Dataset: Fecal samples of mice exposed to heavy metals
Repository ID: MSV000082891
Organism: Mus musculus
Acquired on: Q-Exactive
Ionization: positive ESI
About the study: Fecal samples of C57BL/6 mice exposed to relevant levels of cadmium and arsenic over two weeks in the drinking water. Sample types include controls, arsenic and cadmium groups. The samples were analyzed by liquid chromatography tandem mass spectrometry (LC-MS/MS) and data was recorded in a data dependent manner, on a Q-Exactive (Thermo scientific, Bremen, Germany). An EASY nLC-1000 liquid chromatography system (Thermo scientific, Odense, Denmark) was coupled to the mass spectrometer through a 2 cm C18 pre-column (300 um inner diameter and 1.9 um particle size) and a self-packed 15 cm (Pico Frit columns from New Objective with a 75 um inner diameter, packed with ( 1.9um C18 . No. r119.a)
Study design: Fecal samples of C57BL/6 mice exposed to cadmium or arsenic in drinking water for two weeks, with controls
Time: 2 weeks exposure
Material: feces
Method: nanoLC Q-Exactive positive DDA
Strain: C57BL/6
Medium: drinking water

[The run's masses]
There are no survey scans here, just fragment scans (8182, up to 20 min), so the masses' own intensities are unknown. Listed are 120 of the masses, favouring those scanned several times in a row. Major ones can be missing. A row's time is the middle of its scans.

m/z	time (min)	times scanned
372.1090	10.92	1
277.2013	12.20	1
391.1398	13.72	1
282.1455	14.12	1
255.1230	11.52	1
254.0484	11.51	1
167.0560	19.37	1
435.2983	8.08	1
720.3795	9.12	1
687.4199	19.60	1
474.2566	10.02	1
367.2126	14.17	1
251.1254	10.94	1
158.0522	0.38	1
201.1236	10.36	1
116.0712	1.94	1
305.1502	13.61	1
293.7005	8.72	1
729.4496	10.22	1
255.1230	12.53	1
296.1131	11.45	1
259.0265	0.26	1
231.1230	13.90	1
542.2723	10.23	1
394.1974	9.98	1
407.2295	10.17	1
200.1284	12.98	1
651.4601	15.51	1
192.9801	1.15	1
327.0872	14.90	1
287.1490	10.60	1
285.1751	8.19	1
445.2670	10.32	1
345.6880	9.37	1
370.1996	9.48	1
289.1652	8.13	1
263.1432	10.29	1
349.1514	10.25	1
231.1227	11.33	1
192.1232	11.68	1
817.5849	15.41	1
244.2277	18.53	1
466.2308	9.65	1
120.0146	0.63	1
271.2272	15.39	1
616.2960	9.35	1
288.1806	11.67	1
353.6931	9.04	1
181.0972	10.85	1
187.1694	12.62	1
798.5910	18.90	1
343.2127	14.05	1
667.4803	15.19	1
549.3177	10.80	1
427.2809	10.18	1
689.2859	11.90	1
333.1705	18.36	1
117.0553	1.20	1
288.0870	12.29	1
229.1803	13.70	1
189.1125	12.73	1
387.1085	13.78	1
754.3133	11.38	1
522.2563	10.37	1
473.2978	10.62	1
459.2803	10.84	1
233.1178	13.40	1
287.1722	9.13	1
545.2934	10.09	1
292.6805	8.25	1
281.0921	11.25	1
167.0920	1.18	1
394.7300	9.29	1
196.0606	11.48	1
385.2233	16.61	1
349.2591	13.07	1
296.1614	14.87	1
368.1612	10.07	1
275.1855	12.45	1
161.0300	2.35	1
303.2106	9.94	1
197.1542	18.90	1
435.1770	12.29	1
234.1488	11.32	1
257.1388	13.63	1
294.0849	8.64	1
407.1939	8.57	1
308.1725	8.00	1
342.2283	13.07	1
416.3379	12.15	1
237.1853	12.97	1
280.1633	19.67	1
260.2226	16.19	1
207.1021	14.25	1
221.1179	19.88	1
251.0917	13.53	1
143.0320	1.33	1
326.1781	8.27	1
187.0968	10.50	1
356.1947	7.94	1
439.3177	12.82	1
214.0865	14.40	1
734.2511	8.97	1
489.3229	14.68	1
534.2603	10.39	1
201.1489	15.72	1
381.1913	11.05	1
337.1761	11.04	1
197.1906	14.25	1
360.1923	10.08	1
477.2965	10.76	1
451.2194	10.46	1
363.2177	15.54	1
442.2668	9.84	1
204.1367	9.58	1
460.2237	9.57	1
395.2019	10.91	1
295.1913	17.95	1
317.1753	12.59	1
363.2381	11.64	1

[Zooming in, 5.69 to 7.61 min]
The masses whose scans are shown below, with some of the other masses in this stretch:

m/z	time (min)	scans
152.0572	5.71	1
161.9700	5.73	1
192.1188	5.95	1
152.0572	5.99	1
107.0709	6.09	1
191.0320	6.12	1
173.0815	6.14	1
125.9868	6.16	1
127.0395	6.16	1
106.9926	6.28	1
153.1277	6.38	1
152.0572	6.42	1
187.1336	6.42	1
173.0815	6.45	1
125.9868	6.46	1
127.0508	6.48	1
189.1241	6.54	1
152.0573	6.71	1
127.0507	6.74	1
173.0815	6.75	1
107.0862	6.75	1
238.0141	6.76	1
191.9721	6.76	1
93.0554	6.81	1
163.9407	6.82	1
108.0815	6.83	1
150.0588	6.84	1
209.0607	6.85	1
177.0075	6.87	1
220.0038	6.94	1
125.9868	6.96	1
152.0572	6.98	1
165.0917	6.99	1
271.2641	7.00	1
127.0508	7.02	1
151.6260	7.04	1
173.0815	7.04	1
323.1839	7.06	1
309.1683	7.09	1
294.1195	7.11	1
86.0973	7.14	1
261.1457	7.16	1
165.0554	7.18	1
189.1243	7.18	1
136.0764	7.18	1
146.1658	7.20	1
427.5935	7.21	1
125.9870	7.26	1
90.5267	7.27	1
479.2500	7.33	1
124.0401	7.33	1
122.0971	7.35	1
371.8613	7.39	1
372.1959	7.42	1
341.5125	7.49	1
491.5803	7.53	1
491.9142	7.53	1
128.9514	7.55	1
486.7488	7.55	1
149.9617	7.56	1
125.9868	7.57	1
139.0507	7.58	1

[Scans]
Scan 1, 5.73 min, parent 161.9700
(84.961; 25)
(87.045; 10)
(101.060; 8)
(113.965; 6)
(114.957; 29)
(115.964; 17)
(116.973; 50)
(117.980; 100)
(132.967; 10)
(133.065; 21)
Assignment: Reads as inorganic or metal-containing ion.

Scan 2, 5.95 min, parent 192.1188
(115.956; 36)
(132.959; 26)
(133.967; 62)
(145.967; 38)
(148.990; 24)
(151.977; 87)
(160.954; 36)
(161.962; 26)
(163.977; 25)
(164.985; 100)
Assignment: Unassigned.

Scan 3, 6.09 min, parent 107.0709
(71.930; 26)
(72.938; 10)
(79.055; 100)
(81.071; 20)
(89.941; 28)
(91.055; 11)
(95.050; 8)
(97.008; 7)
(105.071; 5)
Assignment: Best ion formula, uncertain: C4H11O3+. This spectrum alone may not be enough to confirm it. Much of the strong signal is not assigned to this ion.

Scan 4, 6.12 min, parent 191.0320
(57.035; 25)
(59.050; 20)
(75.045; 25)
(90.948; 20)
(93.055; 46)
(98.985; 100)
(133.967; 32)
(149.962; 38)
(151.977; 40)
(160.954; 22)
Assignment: Reads as inorganic or metal-containing ion.

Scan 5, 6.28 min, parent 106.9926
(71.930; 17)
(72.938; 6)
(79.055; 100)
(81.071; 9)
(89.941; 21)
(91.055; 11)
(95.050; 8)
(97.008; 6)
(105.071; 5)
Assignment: Not annotated.

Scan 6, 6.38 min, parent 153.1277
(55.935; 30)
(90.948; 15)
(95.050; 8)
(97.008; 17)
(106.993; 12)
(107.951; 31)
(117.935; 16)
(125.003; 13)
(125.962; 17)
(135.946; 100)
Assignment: The ion is C10H17O+. This scan alone may not settle the call. Much of the strong signal is not assigned to this ion.

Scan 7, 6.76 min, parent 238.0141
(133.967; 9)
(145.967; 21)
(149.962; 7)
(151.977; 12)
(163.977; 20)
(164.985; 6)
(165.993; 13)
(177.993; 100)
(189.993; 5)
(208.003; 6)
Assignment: Reads as inorganic or metal-containing ion.

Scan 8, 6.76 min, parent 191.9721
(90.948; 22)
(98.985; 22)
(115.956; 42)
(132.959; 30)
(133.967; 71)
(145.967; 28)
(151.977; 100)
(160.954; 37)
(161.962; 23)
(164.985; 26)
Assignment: Reads as inorganic or metal-containing ion.

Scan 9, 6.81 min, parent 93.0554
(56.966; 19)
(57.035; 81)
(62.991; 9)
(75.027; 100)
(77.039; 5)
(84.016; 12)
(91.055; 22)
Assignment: Best ion formula, uncertain: C3H9O3+. This spectrum alone may not be enough to confirm it.

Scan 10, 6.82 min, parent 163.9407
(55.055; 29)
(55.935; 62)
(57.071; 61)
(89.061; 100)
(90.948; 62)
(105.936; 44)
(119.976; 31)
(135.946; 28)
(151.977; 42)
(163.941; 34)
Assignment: Reads as inorganic or metal-containing ion.

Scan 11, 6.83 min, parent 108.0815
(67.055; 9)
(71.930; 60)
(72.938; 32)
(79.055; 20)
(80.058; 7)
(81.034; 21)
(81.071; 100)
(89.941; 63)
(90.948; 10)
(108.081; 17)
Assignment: Best ion formula, uncertain: C7H10N+. This spectrum alone may not be enough to confirm it. Much of the strong signal is not assigned to this ion.

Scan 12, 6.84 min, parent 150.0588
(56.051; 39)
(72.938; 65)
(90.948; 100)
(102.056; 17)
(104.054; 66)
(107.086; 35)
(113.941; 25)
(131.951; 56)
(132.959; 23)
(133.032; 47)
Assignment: The ion is C5H12NO2S+. Much of the strong signal is not assigned to this ion.

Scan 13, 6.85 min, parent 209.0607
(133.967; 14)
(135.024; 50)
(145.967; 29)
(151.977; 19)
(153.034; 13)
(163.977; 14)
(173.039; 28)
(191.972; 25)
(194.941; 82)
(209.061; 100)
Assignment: Losses from the precursor: 2 H2O to 173.039.

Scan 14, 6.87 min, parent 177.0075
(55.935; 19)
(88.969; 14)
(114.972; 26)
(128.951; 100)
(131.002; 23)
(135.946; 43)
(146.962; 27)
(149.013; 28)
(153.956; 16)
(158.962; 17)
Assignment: Reads as inorganic or metal-containing ion.

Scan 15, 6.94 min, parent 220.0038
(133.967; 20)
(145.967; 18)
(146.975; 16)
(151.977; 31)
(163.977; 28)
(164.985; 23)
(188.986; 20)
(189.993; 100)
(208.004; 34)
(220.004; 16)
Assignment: Reads as iron adduct ion (FeC6H12O5+).

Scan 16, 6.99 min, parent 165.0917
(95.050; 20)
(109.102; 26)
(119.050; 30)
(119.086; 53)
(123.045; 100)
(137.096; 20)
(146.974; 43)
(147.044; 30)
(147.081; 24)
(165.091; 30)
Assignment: Losses from the precursor: H2O to 147.081, C3H6 to 123.045, CH2O2 to 119.086, C2H6O to 119.050. Low-mass fragments fit 123.045 C7H7O2+, 119.086 C9H11+, 109.102 C8H13+, 95.050 C6H7O+.

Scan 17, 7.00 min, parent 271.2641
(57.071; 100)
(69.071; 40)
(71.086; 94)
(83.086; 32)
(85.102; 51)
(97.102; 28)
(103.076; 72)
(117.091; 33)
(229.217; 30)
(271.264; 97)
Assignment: Losses from the precursor: C3H6 to 229.217. Low-mass fragments fit 103.076 C5H11O2+, 97.102 C7H13+, 85.102 C6H13+, 83.086 C6H11+, 71.086 C5H11+, 69.071 C5H9+, 57.071 C4H9+.

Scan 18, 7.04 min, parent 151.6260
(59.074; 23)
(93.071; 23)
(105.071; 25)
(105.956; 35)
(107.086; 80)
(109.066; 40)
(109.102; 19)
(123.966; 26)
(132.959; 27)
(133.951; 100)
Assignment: Not annotated.

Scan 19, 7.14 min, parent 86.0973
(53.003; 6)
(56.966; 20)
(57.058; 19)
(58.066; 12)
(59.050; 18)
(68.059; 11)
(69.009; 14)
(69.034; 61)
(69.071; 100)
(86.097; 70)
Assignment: Ion C5H12N+, likely [M+H]+ of C5H11N; structure open.
Chance of each structure for C5H11N [M+H]+: 0.16 Piperidine, C1CCNCC1; 0.04 pentan-2-imine, CCCC(C)=N; 0.03 2-Methylpyrrolidine, CC1CCCN1; 0.77 other
Peak formulas, by exact mass: 58.066 C3H8N+ loss of C2H4; 69.071 C5H9+ loss of NH3; 86.097 C5H12N+ (precursor)

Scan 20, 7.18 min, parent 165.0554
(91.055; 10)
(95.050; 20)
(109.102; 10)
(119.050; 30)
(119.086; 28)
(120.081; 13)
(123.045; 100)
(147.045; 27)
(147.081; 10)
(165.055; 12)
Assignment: Losses from the precursor: H2O to 147.045, C2H2O to 123.045, CH2O2 to 119.050. Tentative formulas, best first: C9H9O3+, score 0.93. If C9H9O3+: peaks explained: 147.045 C9H7O2+, 123.045 C7H7O2+, 119.050 C8H7O+, 95.050 C6H7O+, 91.055 C7H7+. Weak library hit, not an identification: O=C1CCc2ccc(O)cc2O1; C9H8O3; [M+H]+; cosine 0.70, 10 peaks.

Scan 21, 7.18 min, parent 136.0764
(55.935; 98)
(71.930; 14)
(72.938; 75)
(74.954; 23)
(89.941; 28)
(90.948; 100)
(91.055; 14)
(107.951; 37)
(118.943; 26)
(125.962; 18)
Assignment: Reads as inorganic or metal-containing ion.

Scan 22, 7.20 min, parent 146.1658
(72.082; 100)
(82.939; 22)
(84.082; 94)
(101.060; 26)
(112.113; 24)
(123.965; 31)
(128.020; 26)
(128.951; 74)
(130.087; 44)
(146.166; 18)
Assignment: Tentatively spermidine, NCCCCNCCCN (C7H19N3, [M+H]+). Much of the strong signal is not assigned to this ion.

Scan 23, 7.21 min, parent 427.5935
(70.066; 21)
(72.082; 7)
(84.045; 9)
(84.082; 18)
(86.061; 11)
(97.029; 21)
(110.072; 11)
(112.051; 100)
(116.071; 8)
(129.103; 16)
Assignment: Low-mass fragments fit 129.103 C6H13N2O+, 116.071 C5H10NO2+, 112.051 C4H6N3O+, 110.072 C5H8N3+, 97.029 C5H5O2+, 86.061 C4H8NO+, 84.082 C5H10N+, 84.045 C4H6NO+, 72.082 C4H10N+, 70.066 C4H8N+. Commonly read as 84.082 (lysine or pipecolate immonium), 70.066 (proline immonium), though other structures fit.

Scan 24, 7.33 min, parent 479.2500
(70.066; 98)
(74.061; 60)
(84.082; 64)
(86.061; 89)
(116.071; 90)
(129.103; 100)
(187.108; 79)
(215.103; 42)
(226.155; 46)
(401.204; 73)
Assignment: Losses from the precursor: C6H6 to 401.204. Low-mass fragments fit 116.071 C5H10NO2+, 86.061 C4H8NO+, 84.082 C5H10N+, 74.061 C3H8NO+, 70.066 C4H8N+. Commonly read as 84.082 (lysine or pipecolate immonium), 70.066 (proline immonium), though other structures fit.

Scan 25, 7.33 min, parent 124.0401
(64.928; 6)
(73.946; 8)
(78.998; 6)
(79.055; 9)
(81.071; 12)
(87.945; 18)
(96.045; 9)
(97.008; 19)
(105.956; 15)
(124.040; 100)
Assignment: Best ion formula, uncertain: C6H6NO2+. This spectrum alone may not be enough to confirm it.

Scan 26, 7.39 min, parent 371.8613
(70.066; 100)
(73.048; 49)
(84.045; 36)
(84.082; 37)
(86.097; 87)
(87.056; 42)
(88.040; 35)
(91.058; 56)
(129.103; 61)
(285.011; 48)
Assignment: Low-mass fragments fit 129.103 C6H13N2O+, 88.040 C3H6NO2+, 87.056 C3H7N2O+, 86.097 C5H12N+, 84.082 C5H10N+, 84.045 C4H6NO+, 70.066 C4H8N+. Commonly read as 86.097 (leucine or isoleucine immonium), 84.082 (lysine or pipecolate immonium), 84.045 (glutamate or glutamine fragment), though other structures fit.

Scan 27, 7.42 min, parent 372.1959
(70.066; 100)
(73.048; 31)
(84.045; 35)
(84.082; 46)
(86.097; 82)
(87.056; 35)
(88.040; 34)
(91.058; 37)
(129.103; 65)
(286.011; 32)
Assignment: Low-mass fragments fit 129.103 C6H13N2O+, 88.040 C3H6NO2+, 87.056 C3H7N2O+, 86.097 C5H12N+, 84.082 C5H10N+, 84.045 C4H6NO+, 70.066 C4H8N+. Commonly read as 86.097 (leucine or isoleucine immonium), 84.082 (lysine or pipecolate immonium), 84.045 (glutamate or glutamine fragment), though other structures fit. Tentative formulas, best first: C17H30N3O4S+, score 0.37.

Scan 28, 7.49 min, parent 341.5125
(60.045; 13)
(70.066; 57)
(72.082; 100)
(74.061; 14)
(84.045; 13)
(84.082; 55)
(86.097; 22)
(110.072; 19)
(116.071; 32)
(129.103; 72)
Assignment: Low-mass fragments fit 116.071 C5H10NO2+, 110.072 C5H8N3+, 86.097 C5H12N+, 84.082 C5H10N+, 84.045 C4H6NO+, 74.061 C3H8NO+, 72.082 C4H10N+, 70.066 C4H8N+, 60.045 C2H6NO+. Commonly read as 110.072 (histidine immonium), 86.097 (leucine or isoleucine immonium), 84.082 (lysine or pipecolate immonium), though other structures fit.

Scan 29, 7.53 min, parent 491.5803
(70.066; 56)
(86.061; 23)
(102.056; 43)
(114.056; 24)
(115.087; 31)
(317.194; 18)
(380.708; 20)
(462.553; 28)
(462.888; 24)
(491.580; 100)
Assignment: Low-mass fragments fit 115.087 C5H11N2O+, 114.056 C5H8NO2+, 102.056 C4H8NO2+, 86.061 C4H8NO+, 70.066 C4H8N+. Commonly read as 70.066 (proline immonium), though other structures fit.

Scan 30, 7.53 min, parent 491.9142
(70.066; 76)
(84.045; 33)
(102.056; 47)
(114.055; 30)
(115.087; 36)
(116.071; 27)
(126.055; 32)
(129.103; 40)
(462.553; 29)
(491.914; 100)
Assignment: Low-mass fragments fit 116.071 C5H10NO2+, 115.087 C5H11N2O+, 114.055 C5H8NO2+, 102.056 C4H8NO2+, 84.045 C4H6NO+, 70.066 C4H8N+. Commonly read as 84.045 (glutamate or glutamine fragment), 70.066 (proline immonium), though other structures fit.

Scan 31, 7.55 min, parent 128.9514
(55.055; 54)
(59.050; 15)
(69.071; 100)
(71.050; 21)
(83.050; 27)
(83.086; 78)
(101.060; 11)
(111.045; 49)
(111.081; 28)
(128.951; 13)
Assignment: Best ion formula, uncertain: C2H3Cl2O2+. This spectrum alone may not be enough to confirm it. Much of the strong signal is not assigned to this ion.

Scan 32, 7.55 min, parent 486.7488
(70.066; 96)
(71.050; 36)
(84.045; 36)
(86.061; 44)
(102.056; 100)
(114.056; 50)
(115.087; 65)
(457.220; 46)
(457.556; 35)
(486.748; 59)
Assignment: Low-mass fragments fit 115.087 C5H11N2O+, 114.056 C5H8NO2+, 102.056 C4H8NO2+, 86.061 C4H8NO+, 84.045 C4H6NO+, 71.050 C4H7O+, 70.066 C4H8N+. Commonly read as 84.045 (glutamate or glutamine fragment), 70.066 (proline immonium), though other structures fit.

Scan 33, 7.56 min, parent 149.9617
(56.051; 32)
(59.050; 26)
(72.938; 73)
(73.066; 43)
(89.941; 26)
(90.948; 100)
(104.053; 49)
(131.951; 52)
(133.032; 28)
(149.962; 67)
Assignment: Reads as inorganic or metal-containing ion.

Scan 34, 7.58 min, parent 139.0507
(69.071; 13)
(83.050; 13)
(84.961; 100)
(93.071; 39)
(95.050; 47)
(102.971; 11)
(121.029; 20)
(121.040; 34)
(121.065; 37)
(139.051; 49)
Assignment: Ion C6H7N2O2+, likely [M+H]+ of C6H6N2O2; structure open. Much of the strong signal is not assigned to this ion.

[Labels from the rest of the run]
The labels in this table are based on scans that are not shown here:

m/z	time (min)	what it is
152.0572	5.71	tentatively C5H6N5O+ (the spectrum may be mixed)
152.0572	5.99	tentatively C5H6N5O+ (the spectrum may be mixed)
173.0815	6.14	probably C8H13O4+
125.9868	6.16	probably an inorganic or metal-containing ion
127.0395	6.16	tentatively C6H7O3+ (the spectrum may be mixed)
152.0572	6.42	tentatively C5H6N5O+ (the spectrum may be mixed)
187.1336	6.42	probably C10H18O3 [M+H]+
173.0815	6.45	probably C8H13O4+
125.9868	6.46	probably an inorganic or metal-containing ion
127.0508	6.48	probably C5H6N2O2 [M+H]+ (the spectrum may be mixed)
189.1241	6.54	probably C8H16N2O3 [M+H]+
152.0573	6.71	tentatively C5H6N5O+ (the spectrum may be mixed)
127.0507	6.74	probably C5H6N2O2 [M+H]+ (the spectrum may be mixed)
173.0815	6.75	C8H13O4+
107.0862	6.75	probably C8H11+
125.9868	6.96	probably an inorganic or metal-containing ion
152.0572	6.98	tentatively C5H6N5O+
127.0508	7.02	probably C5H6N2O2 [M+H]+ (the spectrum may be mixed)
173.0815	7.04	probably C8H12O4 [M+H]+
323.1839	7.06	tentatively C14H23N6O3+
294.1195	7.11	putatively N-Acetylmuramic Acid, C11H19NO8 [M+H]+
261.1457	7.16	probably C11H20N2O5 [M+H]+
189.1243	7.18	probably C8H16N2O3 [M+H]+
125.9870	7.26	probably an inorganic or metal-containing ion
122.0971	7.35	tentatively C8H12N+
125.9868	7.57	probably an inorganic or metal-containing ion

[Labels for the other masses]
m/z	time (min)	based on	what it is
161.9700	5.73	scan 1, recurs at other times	probably an inorganic or metal-containing ion (perhaps background, or a peak's tail)
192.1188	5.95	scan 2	unknown
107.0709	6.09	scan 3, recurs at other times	tentatively C4H11O3+ (the spectrum may be mixed) (perhaps background, or a peak's tail)
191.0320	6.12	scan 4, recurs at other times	probably an inorganic or metal-containing ion (perhaps background, or a peak's tail)
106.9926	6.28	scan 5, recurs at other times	unknown (perhaps background, or a peak's tail)
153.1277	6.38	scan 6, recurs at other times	probably C10H17O+ (the spectrum may be mixed) (perhaps background, or a peak's tail)
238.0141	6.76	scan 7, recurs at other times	probably an inorganic or metal-containing ion (perhaps background, or a peak's tail)
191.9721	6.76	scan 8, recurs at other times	probably an inorganic or metal-containing ion (perhaps background, or a peak's tail)
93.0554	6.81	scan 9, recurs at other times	tentatively C3H9O3+ (perhaps background, or a peak's tail)
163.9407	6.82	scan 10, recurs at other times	probably an inorganic or metal-containing ion (perhaps background, or a peak's tail)
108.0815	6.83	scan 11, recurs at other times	tentatively C7H10N+ (the spectrum may be mixed) (perhaps background, or a peak's tail)
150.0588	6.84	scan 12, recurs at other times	probably C5H12NO2S+ (the spectrum may be mixed) (perhaps background, or a peak's tail)
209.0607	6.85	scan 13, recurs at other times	unknown (perhaps background, or a peak's tail)
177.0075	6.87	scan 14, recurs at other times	probably an inorganic or metal-containing ion (perhaps background, or a peak's tail)
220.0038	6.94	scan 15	probably an iron adduct ion
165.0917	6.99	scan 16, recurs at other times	unknown (perhaps background, or a peak's tail)
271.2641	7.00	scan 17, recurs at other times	unknown (perhaps background, or a peak's tail)
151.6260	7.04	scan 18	unknown
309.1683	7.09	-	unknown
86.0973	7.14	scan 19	probably C5H11N [M+H]+
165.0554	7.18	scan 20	unknown
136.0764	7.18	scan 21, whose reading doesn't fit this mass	unknown
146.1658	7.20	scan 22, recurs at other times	tentatively spermidine, C7H19N3 [M+H]+ (the spectrum may be mixed) (perhaps background, or a peak's tail)
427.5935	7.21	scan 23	unknown
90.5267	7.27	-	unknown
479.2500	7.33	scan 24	unknown
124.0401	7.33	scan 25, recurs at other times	tentatively C6H6NO2+ (perhaps background, or a peak's tail)
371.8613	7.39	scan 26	unknown
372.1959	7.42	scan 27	unknown
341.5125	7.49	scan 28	unknown
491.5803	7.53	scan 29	unknown
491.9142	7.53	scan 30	unknown
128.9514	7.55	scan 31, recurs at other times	tentatively C2H3Cl2O2+ (the spectrum may be mixed) (perhaps background, or a peak's tail)
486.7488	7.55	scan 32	unknown
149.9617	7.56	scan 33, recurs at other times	probably an inorganic or metal-containing ion (perhaps background, or a peak's tail)
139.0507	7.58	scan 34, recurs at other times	probably C6H6N2O2 [M+H]+ (the spectrum may be mixed) (perhaps background, or a peak's tail)